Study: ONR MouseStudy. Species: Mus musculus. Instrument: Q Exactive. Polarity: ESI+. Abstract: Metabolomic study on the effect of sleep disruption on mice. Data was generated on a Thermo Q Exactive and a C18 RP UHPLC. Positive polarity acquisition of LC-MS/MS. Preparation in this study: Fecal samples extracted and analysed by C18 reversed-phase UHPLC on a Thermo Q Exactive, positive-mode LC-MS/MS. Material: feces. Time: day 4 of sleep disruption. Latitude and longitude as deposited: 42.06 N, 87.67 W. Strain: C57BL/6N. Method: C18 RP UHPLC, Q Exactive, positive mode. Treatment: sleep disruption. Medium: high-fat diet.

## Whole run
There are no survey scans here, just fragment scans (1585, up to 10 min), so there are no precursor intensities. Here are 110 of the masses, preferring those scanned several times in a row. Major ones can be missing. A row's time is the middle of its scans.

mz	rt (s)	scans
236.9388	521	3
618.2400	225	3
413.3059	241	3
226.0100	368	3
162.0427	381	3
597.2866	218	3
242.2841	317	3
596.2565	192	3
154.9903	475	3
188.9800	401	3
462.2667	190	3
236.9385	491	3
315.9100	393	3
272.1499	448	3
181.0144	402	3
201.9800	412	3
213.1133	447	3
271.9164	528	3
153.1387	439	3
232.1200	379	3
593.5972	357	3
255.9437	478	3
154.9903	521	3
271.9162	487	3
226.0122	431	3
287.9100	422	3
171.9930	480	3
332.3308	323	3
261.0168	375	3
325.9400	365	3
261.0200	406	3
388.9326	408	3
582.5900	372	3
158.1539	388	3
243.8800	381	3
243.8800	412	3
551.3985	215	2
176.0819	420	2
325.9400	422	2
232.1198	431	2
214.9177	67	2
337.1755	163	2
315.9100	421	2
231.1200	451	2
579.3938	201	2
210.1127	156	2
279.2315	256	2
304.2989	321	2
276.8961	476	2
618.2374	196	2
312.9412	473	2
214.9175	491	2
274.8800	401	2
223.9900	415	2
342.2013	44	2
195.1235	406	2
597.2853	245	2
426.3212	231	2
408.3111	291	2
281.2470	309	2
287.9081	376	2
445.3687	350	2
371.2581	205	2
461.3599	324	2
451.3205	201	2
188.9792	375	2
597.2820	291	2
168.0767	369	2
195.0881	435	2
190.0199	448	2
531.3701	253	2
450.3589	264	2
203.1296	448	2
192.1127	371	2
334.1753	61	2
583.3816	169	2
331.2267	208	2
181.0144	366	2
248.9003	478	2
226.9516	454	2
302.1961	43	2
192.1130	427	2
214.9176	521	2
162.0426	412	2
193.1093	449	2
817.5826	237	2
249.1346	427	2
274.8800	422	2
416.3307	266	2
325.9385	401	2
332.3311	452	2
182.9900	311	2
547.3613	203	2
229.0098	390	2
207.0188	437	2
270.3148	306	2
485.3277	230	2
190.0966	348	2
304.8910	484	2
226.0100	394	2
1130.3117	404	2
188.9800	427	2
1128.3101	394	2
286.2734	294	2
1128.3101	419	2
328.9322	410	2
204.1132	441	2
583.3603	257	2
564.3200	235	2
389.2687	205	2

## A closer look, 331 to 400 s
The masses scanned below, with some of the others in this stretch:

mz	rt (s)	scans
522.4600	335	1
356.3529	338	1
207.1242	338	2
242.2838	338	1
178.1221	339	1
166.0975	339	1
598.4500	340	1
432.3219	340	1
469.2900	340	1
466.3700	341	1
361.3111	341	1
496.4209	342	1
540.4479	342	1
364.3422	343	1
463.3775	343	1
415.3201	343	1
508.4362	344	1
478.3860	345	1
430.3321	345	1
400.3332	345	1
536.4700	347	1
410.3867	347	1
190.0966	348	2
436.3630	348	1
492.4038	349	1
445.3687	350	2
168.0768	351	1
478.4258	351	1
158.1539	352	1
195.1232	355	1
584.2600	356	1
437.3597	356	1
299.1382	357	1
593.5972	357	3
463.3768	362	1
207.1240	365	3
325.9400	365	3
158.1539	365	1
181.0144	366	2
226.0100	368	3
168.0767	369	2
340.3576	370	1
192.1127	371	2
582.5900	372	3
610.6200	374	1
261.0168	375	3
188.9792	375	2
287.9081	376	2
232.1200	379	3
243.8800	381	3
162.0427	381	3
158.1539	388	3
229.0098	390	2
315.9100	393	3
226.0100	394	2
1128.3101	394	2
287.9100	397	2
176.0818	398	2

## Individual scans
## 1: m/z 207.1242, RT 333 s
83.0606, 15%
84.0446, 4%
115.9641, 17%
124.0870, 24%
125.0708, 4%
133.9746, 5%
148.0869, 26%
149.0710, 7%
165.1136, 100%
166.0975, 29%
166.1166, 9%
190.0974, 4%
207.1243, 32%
Likely formula C10H14N4O ([M+H]+, ion C10H15N4O+). (p = 0.79).
Annotated peaks: m/z 83.0606 C4H7N2+; m/z 124.0870 C6H10N3+ (loss of C4H5NO); m/z 148.0869 C8H10N3+ (loss of C2H5NO); m/z 149.0710 C8H9N2O+ (loss of C2H6N2); m/z 165.1136 C8H13N4+ (loss of C2H2O); m/z 166.0975 C8H12N3O+ (loss of C2H3N); m/z 190.0974 C10H12N3O+ (loss of NH3); m/z 207.1243 C10H15N4O+ (precursor)

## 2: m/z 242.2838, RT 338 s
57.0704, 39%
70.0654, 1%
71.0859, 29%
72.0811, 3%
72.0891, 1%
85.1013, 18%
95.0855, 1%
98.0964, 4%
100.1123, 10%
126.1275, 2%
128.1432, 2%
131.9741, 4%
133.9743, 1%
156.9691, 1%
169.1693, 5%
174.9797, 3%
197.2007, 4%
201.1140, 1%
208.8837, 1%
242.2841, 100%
The ion is C16H36N+. (p = 1.00). Class: Organonitrogen compounds.
Annotated peaks: m/z 57.0704 C4H9+; m/z 71.0859 C5H11+; m/z 72.0811 C4H10N+; m/z 85.1013 C6H13+; m/z 100.1123 C6H14N+; m/z 128.1432 C8H18N+; m/z 242.2841 C16H36N+ (precursor)

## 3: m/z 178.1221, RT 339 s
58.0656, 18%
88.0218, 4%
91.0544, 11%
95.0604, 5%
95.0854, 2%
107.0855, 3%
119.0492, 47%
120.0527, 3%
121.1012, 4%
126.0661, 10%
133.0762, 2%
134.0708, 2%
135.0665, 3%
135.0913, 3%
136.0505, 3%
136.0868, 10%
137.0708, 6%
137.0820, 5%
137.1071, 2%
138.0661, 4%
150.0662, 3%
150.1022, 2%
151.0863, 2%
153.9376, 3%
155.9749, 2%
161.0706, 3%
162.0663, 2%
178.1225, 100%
Likely formula C11H15NO ([M+H]+, ion C11H16NO+). (p = 0.92).
Annotated peaks: m/z 58.0656 C3H8N+; m/z 91.0544 C7H7+ (loss of C4H9NO); m/z 95.0854 C7H11+ (loss of C4H5NO); m/z 107.0855 C8H11+ (loss of C3H5NO); m/z 119.0492 C8H7O+ (loss of C3H9N); m/z 121.1012 C9H13+ (loss of C2H3NO); m/z 178.1225 C11H16NO+ (precursor)

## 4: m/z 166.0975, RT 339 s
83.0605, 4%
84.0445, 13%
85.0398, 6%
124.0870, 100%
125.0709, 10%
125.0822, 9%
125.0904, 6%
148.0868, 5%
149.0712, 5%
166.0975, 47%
The ion is C8H12N3O+. (p = 0.99).
Annotated peaks: m/z 83.0605 C4H7N2+ (loss of C4H5NO); m/z 84.0445 C4H6NO+ (loss of C4H6N2); m/z 85.0398 C3H5N2O+ (loss of C5H7N); m/z 124.0870 C6H10N3+ (loss of C2H2O); m/z 125.0709 C6H9N2O+ (loss of C2H3N); m/z 148.0868 C8H10N3+ (loss of H2O); m/z 149.0712 C8H9N2O+ (loss of NH3); m/z 166.0975 C8H12N3O+ (precursor)

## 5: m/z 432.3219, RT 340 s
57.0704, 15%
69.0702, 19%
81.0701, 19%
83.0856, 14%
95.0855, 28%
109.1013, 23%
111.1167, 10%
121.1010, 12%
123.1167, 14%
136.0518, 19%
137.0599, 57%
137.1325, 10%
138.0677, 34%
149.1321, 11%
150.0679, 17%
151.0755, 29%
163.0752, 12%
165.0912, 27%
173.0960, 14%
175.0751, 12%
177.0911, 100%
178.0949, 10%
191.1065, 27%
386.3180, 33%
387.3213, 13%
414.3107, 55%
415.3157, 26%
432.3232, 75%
Ion C25H42N3O3+; neutral C25H41N3O3, RDBE 7; structure open.
Annotated peaks: m/z 57.0704 C4H9+; m/z 69.0702 C5H9+; m/z 81.0701 C6H9+; m/z 83.0856 C6H11+; m/z 95.0855 C7H11+; m/z 109.1013 C8H13+; m/z 111.1167 C8H15+; m/z 121.1010 C9H13+; m/z 123.1167 C9H15+; m/z 136.0518 C8H8O2+•; m/z 137.0599 C8H9O2+; m/z 137.1325 C10H17+; m/z 138.0677 C8H10O2+•; m/z 149.1321 C11H17+; m/z 150.0679 C9H10O2+•; m/z 151.0755 C9H11O2+; m/z 163.0752 C10H11O2+; m/z 165.0912 C10H13O2+; m/z 173.0960 C12H13O+; m/z 175.0751 C11H11O2+; m/z 177.0911 C11H13O2+; m/z 191.1065 C12H15O2+; m/z 386.3180 C24H40N3O+ (loss of CH2O2); m/z 414.3107 C25H40N3O2+ (loss of H2O); m/z 432.3232 C25H42N3O3+ (precursor)

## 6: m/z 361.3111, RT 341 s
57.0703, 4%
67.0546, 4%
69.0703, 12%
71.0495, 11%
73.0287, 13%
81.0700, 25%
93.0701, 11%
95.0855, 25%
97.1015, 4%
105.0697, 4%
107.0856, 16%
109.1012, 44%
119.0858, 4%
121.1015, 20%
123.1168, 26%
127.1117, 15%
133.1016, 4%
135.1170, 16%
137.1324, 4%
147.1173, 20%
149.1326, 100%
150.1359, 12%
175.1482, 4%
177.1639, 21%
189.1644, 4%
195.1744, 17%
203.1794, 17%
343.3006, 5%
The ion is C24H41O2+. (p = 0.99).
Annotated peaks: m/z 67.0546 C5H7+; m/z 69.0703 C5H9+; m/z 71.0495 C4H7O+; m/z 73.0287 C3H5O2+; m/z 81.0700 C6H9+; m/z 93.0701 C7H9+; m/z 95.0855 C7H11+; m/z 97.1015 C7H13+; m/z 107.0856 C8H11+; m/z 109.1012 C8H13+; m/z 121.1015 C9H13+; m/z 123.1168 C9H15+; m/z 127.1117 C8H15O+; m/z 133.1016 C10H13+; m/z 135.1170 C10H15+; m/z 147.1173 C11H15+; m/z 149.1326 C11H17+; m/z 177.1639 C13H21+; m/z 195.1744 C13H23O+; m/z 203.1794 C15H23+; m/z 343.3006 C24H39O+ (loss of H2O)

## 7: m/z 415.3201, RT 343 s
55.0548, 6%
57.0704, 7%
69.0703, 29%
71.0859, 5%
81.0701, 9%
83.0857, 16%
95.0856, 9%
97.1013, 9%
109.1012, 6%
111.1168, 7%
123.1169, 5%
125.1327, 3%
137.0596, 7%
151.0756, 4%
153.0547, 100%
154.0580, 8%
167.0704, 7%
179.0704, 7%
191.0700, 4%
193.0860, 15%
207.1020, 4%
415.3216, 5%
The ion is C27H43O3+. (p = 0.99).
Annotated peaks: m/z 55.0548 C4H7+; m/z 57.0704 C4H9+; m/z 69.0703 C5H9+; m/z 71.0859 C5H11+; m/z 81.0701 C6H9+; m/z 83.0857 C6H11+; m/z 95.0856 C7H11+; m/z 97.1013 C7H13+; m/z 109.1012 C8H13+; m/z 111.1168 C8H15+; m/z 123.1169 C9H15+; m/z 137.0596 C8H9O2+; m/z 153.0547 C8H9O3+; m/z 167.0704 C9H11O3+; m/z 179.0704 C10H11O3+; m/z 193.0860 C11H13O3+; m/z 207.1020 C12H15O3+; m/z 415.3216 C27H43O3+ (precursor)

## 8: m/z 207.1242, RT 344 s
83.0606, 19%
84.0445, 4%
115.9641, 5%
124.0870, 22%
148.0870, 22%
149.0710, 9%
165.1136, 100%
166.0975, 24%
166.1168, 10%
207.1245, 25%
Likely formula C10H14N4O ([M+H]+, ion C10H15N4O+). (p = 0.80).
Annotated peaks: m/z 83.0606 C4H7N2+; m/z 84.0445 C4H6NO+; m/z 124.0870 C6H10N3+ (loss of C4H5NO); m/z 148.0870 C8H10N3+ (loss of C2H5NO); m/z 149.0710 C8H9N2O+ (loss of C2H6N2); m/z 165.1136 C8H13N4+ (loss of C2H2O); m/z 166.0975 C8H12N3O+ (loss of C2H3N); m/z 207.1245 C10H15N4O+ (precursor)

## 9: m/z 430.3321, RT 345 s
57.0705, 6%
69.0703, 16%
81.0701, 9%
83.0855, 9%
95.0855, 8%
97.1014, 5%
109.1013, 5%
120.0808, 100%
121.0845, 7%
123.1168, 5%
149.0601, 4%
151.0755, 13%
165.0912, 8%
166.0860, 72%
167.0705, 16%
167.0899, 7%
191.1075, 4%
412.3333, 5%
Likely formula C27H43NO3 ([M+H]+, ion C27H44NO3+). (p = 0.94). Class: Carboxylic acids and derivatives.
Annotated peaks: m/z 57.0705 C4H9+; m/z 69.0703 C5H9+; m/z 81.0701 C6H9+; m/z 83.0855 C6H11+; m/z 95.0855 C7H11+; m/z 97.1014 C7H13+; m/z 109.1013 C8H13+; m/z 120.0808 C8H10N+; m/z 123.1168 C9H15+; m/z 149.0601 C9H9O2+; m/z 151.0755 C9H11O2+; m/z 165.0912 C10H13O2+; m/z 166.0860 C9H12NO2+; m/z 167.0705 C9H11O3+

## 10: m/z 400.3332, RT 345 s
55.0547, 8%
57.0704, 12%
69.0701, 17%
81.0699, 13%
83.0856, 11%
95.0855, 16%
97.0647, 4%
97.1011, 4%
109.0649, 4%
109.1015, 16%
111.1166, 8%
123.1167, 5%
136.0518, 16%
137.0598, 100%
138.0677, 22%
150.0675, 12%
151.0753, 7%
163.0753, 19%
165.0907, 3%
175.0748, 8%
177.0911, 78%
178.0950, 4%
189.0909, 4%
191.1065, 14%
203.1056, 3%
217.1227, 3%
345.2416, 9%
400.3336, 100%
The ion is best explained as C27H44O2+.
Annotated peaks: m/z 55.0547 C4H7+; m/z 57.0704 C4H9+; m/z 69.0701 C5H9+; m/z 81.0699 C6H9+; m/z 83.0856 C6H11+; m/z 95.0855 C7H11+; m/z 97.0647 C6H9O+; m/z 97.1011 C7H13+; m/z 109.0649 C7H9O+; m/z 109.1015 C8H13+; m/z 111.1166 C8H15+; m/z 123.1167 C9H15+; m/z 136.0518 C8H8O2+•; m/z 137.0598 C8H9O2+; m/z 138.0677 C8H10O2+•; m/z 150.0675 C9H10O2+•; m/z 151.0753 C9H11O2+; m/z 163.0753 C10H11O2+; m/z 175.0748 C11H11O2+; m/z 177.0911 C11H13O2+; m/z 189.0909 C12H13O2+; m/z 191.1065 C12H15O2+; m/z 400.3336 C27H44O2+ (precursor)

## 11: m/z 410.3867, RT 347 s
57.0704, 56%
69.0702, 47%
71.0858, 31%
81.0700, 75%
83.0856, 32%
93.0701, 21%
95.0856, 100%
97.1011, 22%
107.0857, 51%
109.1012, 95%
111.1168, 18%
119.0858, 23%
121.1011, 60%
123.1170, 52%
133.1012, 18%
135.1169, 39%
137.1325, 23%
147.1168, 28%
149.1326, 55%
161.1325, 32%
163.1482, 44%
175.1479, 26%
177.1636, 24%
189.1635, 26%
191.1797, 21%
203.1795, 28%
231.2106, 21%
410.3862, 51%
Likely formula C30H50O ([M+H-H2O]+, ion C30H49+). What was isolated is the M+1 isotope of that ion. (p = 0.70)

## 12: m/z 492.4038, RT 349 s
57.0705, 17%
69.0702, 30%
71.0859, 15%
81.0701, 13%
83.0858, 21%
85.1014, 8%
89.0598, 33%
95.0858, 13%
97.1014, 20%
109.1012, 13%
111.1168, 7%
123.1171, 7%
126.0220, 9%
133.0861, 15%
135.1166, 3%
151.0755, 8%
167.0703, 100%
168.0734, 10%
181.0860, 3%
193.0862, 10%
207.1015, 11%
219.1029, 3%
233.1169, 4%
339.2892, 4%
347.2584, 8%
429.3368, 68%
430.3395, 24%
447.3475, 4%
The ion is C30H54NO4+. (p = 0.93).
Annotated peaks: m/z 57.0705 C4H9+; m/z 69.0702 C5H9+; m/z 71.0859 C5H11+; m/z 81.0701 C6H9+; m/z 83.0858 C6H11+; m/z 85.1014 C6H13+; m/z 95.0858 C7H11+; m/z 97.1014 C7H13+; m/z 109.1012 C8H13+; m/z 111.1168 C8H15+; m/z 123.1171 C9H15+; m/z 151.0755 C9H11O2+; m/z 167.0703 C9H11O3+; m/z 193.0862 C11H13O3+; m/z 207.1015 C12H15O3+; m/z 347.2584 C22H35O3+; m/z 429.3368 C28H45O3+; m/z 447.3475 C28H47O4+ (loss of C2H7N)

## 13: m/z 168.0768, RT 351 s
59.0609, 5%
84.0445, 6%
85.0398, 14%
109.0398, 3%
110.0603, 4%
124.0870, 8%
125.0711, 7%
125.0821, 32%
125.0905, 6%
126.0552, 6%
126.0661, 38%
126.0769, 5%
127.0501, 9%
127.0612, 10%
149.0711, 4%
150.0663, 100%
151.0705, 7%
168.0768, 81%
Likely formula C7H9N3O2 ([M+H]+, ion C7H10N3O2+). (p = 0.94).
Structure candidates for C7H9N3O2 [M+H]+, most likely first: N-(6-methoxypyrimidin-4-yl)acetamide, COc1cc(NC(C)=O)ncn1: 0.06; CC(=O)c1c(N)nc(C)[nH]c1=O (in silico): 0.04; N-(2-methyl-6-oxo-1H-pyrimidin-4-yl)acetamide, CC(=O)Nc1cc(=O)[nH]c(C)n1 (in silico): 0.03; something else: 0.87
Annotated peaks: m/z 59.0609 C2H7N2+; m/z 84.0445 C4H6NO+ (loss of C3H4N2O); m/z 85.0398 C3H5N2O+ (loss of C4H5NO); m/z 124.0870 C6H10N3+ (loss of CO2); m/z 125.0711 C6H9N2O+ (loss of HNCO); m/z 126.0552 C6H8NO2+ (loss of CH2N2); m/z 126.0661 C5H8N3O+ (loss of C2H2O); m/z 127.0501 C5H7N2O2+ (loss of C2H3N); m/z 150.0663 C7H8N3O+ (loss of H2O); m/z 168.0768 C7H10N3O2+ (precursor)

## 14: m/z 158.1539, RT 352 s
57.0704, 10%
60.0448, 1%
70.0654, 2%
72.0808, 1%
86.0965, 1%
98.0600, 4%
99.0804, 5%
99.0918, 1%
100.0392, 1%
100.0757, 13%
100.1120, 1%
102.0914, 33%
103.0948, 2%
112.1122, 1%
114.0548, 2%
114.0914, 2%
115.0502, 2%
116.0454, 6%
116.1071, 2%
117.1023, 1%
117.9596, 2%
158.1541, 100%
Likely formula C9H19NO ([M+H]+, ion C9H20NO+). (p = 0.92).
Annotated peaks: m/z 57.0704 C4H9+; m/z 60.0448 C2H6NO+ (loss of C7H14); m/z 70.0654 C4H8N+ (loss of C5H12O); m/z 99.0804 C6H11O+ (loss of C3H9N); m/z 100.0757 C5H10NO+ (loss of C4H10); m/z 102.0914 C5H12NO+ (loss of C4H8); m/z 114.0914 C6H12NO+ (loss of C3H8); m/z 116.1071 C6H14NO+ (loss of C3H6); m/z 158.1541 C9H20NO+ (precursor)

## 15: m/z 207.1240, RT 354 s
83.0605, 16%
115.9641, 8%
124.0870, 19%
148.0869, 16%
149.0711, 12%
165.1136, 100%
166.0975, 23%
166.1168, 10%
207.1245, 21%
Likely formula C10H14N4O ([M+H]+, ion C10H15N4O+). (p = 0.79).
Annotated peaks: m/z 83.0605 C4H7N2+; m/z 124.0870 C6H10N3+ (loss of C4H5NO); m/z 148.0869 C8H10N3+ (loss of C2H5NO); m/z 149.0711 C8H9N2O+ (loss of C2H6N2); m/z 165.1136 C8H13N4+ (loss of C2H2O); m/z 166.0975 C8H12N3O+ (loss of C2H3N); m/z 207.1245 C10H15N4O+ (precursor)

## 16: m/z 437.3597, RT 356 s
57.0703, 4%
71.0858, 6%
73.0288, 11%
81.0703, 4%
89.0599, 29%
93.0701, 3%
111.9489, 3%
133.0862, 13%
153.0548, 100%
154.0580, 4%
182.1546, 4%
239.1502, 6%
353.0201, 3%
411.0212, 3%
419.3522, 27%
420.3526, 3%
Likely formula C27H48O4 ([M+H]+, ion C27H49O4+). (p = 0.97).
Annotated peaks: m/z 57.0703 C4H9+; m/z 71.0858 C5H11+; m/z 73.0288 C3H5O2+; m/z 81.0703 C6H9+; m/z 153.0548 C8H9O3+; m/z 419.3522 C27H47O3+ (loss of H2O)

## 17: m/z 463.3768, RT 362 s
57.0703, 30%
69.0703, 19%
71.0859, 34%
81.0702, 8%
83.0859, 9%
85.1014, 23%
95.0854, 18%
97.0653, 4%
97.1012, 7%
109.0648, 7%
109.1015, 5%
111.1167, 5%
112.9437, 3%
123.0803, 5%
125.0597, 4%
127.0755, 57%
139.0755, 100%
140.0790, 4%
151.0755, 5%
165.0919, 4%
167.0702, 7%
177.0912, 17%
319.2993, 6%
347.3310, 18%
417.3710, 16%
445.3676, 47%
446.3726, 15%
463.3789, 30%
The ion is C29H51O4+. (p = 0.98).
Annotated peaks: m/z 57.0703 C4H9+; m/z 69.0703 C5H9+; m/z 71.0859 C5H11+; m/z 81.0702 C6H9+; m/z 83.0859 C6H11+; m/z 85.1014 C6H13+; m/z 95.0854 C7H11+; m/z 97.1012 C7H13+; m/z 109.0648 C7H9O+; m/z 109.1015 C8H13+; m/z 111.1167 C8H15+; m/z 123.0803 C8H11O+; m/z 125.0597 C7H9O2+; m/z 127.0755 C7H11O2+; m/z 139.0755 C8H11O2+; m/z 151.0755 C9H11O2+; m/z 165.0919 C10H13O2+; m/z 167.0702 C9H11O3+; m/z 177.0912 C11H13O2+; m/z 319.2993 C22H39O+; m/z 347.3310 C24H43O+; m/z 417.3710 C28H49O2+ (loss of CH2O2); m/z 445.3676 C29H49O3+ (loss of H2O); m/z 463.3789 C29H51O4+ (precursor)

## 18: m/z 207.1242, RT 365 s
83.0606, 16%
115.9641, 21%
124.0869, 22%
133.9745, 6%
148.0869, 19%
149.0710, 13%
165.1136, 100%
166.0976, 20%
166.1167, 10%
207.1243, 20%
The ion is C10H15N4O+. (p = 0.95).
Annotated peaks: m/z 83.0606 C4H7N2+; m/z 124.0869 C6H10N3+ (loss of C4H5NO); m/z 148.0869 C8H10N3+ (loss of C2H5NO); m/z 149.0710 C8H9N2O+ (loss of C2H6N2); m/z 165.1136 C8H13N4+ (loss of C2H2O); m/z 166.0976 C8H12N3O+ (loss of C2H3N); m/z 207.1243 C10H15N4O+ (precursor)

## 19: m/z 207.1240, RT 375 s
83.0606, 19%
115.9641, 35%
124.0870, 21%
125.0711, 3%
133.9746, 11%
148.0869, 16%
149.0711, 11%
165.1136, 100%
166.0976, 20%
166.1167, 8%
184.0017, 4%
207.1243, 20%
The ion is C10H15N4O+. (p = 0.95).
Annotated peaks: m/z 83.0606 C4H7N2+; m/z 124.0870 C6H10N3+ (loss of C4H5NO); m/z 148.0869 C8H10N3+ (loss of C2H5NO); m/z 149.0711 C8H9N2O+ (loss of C2H6N2); m/z 165.1136 C8H13N4+ (loss of C2H2O); m/z 166.0976 C8H12N3O+ (loss of C2H3N); m/z 207.1243 C10H15N4O+ (precursor)

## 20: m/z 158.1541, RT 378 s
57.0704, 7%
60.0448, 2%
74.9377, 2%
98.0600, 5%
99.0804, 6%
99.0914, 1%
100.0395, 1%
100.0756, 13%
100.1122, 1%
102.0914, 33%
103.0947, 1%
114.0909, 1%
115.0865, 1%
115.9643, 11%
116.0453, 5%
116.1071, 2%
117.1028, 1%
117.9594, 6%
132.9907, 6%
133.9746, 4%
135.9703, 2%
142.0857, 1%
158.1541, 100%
Likely formula C9H19NO ([M+H]+, ion C9H20NO+). (p = 0.94).
Annotated peaks: m/z 57.0704 C4H9+; m/z 60.0448 C2H6NO+ (loss of C7H14); m/z 99.0804 C6H11O+ (loss of C3H9N); m/z 100.0756 C5H10NO+ (loss of C4H10); m/z 100.1122 C6H14N+ (loss of C3H6O); m/z 102.0914 C5H12NO+ (loss of C4H8); m/z 116.1071 C6H14NO+ (loss of C3H6); m/z 158.1541 C9H20NO+ (precursor)

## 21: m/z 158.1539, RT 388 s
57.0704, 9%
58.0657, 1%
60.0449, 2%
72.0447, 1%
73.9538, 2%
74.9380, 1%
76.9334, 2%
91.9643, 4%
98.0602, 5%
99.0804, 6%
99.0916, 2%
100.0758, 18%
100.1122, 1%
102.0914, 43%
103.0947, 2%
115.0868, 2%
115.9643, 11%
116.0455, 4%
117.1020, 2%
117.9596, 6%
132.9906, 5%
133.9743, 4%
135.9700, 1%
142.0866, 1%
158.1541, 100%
Likely formula C9H19NO ([M+H]+, ion C9H20NO+). (p = 0.93).
Annotated peaks: m/z 57.0704 C4H9+; m/z 60.0449 C2H6NO+ (loss of C7H14); m/z 99.0804 C6H11O+ (loss of C3H9N); m/z 100.0758 C5H10NO+ (loss of C4H10); m/z 102.0914 C5H12NO+ (loss of C4H8); m/z 158.1541 C9H20NO+ (precursor)

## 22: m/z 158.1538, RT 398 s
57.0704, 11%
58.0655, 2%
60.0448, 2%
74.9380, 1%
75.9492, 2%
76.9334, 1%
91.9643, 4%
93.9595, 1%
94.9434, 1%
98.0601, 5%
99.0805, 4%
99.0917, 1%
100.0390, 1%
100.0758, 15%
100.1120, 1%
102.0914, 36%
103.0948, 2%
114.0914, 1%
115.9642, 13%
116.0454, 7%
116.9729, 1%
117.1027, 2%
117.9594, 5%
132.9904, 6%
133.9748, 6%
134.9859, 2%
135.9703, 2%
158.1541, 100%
Likely formula C9H19NO ([M+H]+, ion C9H20NO+). (p = 0.93).
Annotated peaks: m/z 57.0704 C4H9+; m/z 58.0655 C3H8N+; m/z 60.0448 C2H6NO+ (loss of C7H14); m/z 99.0805 C6H11O+ (loss of C3H9N); m/z 100.0758 C5H10NO+ (loss of C4H10); m/z 102.0914 C5H12NO+ (loss of C4H8); m/z 158.1541 C9H20NO+ (precursor)

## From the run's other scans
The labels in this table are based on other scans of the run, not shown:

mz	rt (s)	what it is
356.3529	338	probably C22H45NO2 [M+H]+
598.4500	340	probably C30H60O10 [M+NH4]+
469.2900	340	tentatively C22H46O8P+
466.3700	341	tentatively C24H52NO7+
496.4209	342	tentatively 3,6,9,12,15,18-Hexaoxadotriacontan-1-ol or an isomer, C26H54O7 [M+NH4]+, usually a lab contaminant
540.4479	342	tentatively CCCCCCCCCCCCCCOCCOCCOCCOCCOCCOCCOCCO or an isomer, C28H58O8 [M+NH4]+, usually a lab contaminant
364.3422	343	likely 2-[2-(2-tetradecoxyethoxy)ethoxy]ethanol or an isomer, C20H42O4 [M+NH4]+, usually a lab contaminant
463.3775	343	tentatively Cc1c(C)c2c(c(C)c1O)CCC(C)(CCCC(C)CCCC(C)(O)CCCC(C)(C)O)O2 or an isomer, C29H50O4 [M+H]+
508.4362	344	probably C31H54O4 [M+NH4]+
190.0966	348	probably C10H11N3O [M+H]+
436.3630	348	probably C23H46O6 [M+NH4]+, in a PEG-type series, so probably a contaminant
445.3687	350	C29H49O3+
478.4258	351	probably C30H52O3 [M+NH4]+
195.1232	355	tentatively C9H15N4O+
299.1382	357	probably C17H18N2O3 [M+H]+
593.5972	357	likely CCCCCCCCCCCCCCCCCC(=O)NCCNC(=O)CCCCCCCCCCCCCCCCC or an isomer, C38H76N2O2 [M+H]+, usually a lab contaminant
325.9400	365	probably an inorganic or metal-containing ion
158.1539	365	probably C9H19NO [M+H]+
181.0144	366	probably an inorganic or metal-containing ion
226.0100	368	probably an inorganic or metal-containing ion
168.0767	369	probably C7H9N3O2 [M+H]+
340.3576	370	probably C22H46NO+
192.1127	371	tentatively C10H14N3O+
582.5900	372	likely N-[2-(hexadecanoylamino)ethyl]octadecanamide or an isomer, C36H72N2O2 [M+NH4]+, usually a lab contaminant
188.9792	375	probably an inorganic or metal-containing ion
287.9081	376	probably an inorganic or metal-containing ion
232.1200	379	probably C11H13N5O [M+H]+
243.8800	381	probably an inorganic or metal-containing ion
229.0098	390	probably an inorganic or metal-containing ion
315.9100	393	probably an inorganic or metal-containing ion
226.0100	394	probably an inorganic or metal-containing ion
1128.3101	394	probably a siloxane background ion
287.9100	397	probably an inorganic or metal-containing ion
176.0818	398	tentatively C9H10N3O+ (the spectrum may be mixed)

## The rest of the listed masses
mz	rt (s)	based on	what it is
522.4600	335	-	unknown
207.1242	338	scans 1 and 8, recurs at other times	probably C10H14N4O [M+H]+ (perhaps background, or a peak's tail)
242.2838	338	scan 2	C16H36N+
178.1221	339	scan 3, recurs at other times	probably C11H15NO [M+H]+ (perhaps background, or a peak's tail)
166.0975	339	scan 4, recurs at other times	C8H12N3O+ (perhaps background, or a peak's tail)
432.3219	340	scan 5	C25H42N3O3+
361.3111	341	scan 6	C24H41O2+
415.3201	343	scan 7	C27H43O3+
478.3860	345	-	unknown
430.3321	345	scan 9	probably C27H43NO3 [M+H]+
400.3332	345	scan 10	C27H44O2+
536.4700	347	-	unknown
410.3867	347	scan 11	perhaps an isotope peak of C30H49+
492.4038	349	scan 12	C30H54NO4+
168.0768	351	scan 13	probably C7H9N3O2 [M+H]+
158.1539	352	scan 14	probably C9H19NO [M+H]+
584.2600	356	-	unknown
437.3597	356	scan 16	probably C27H48O4 [M+H]+
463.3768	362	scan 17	C29H51O4+
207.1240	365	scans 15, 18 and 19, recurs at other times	probably C10H14N4O [M+H]+ (perhaps background, or a peak's tail)
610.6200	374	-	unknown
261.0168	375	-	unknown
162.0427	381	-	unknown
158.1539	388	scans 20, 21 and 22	probably C9H19NO [M+H]+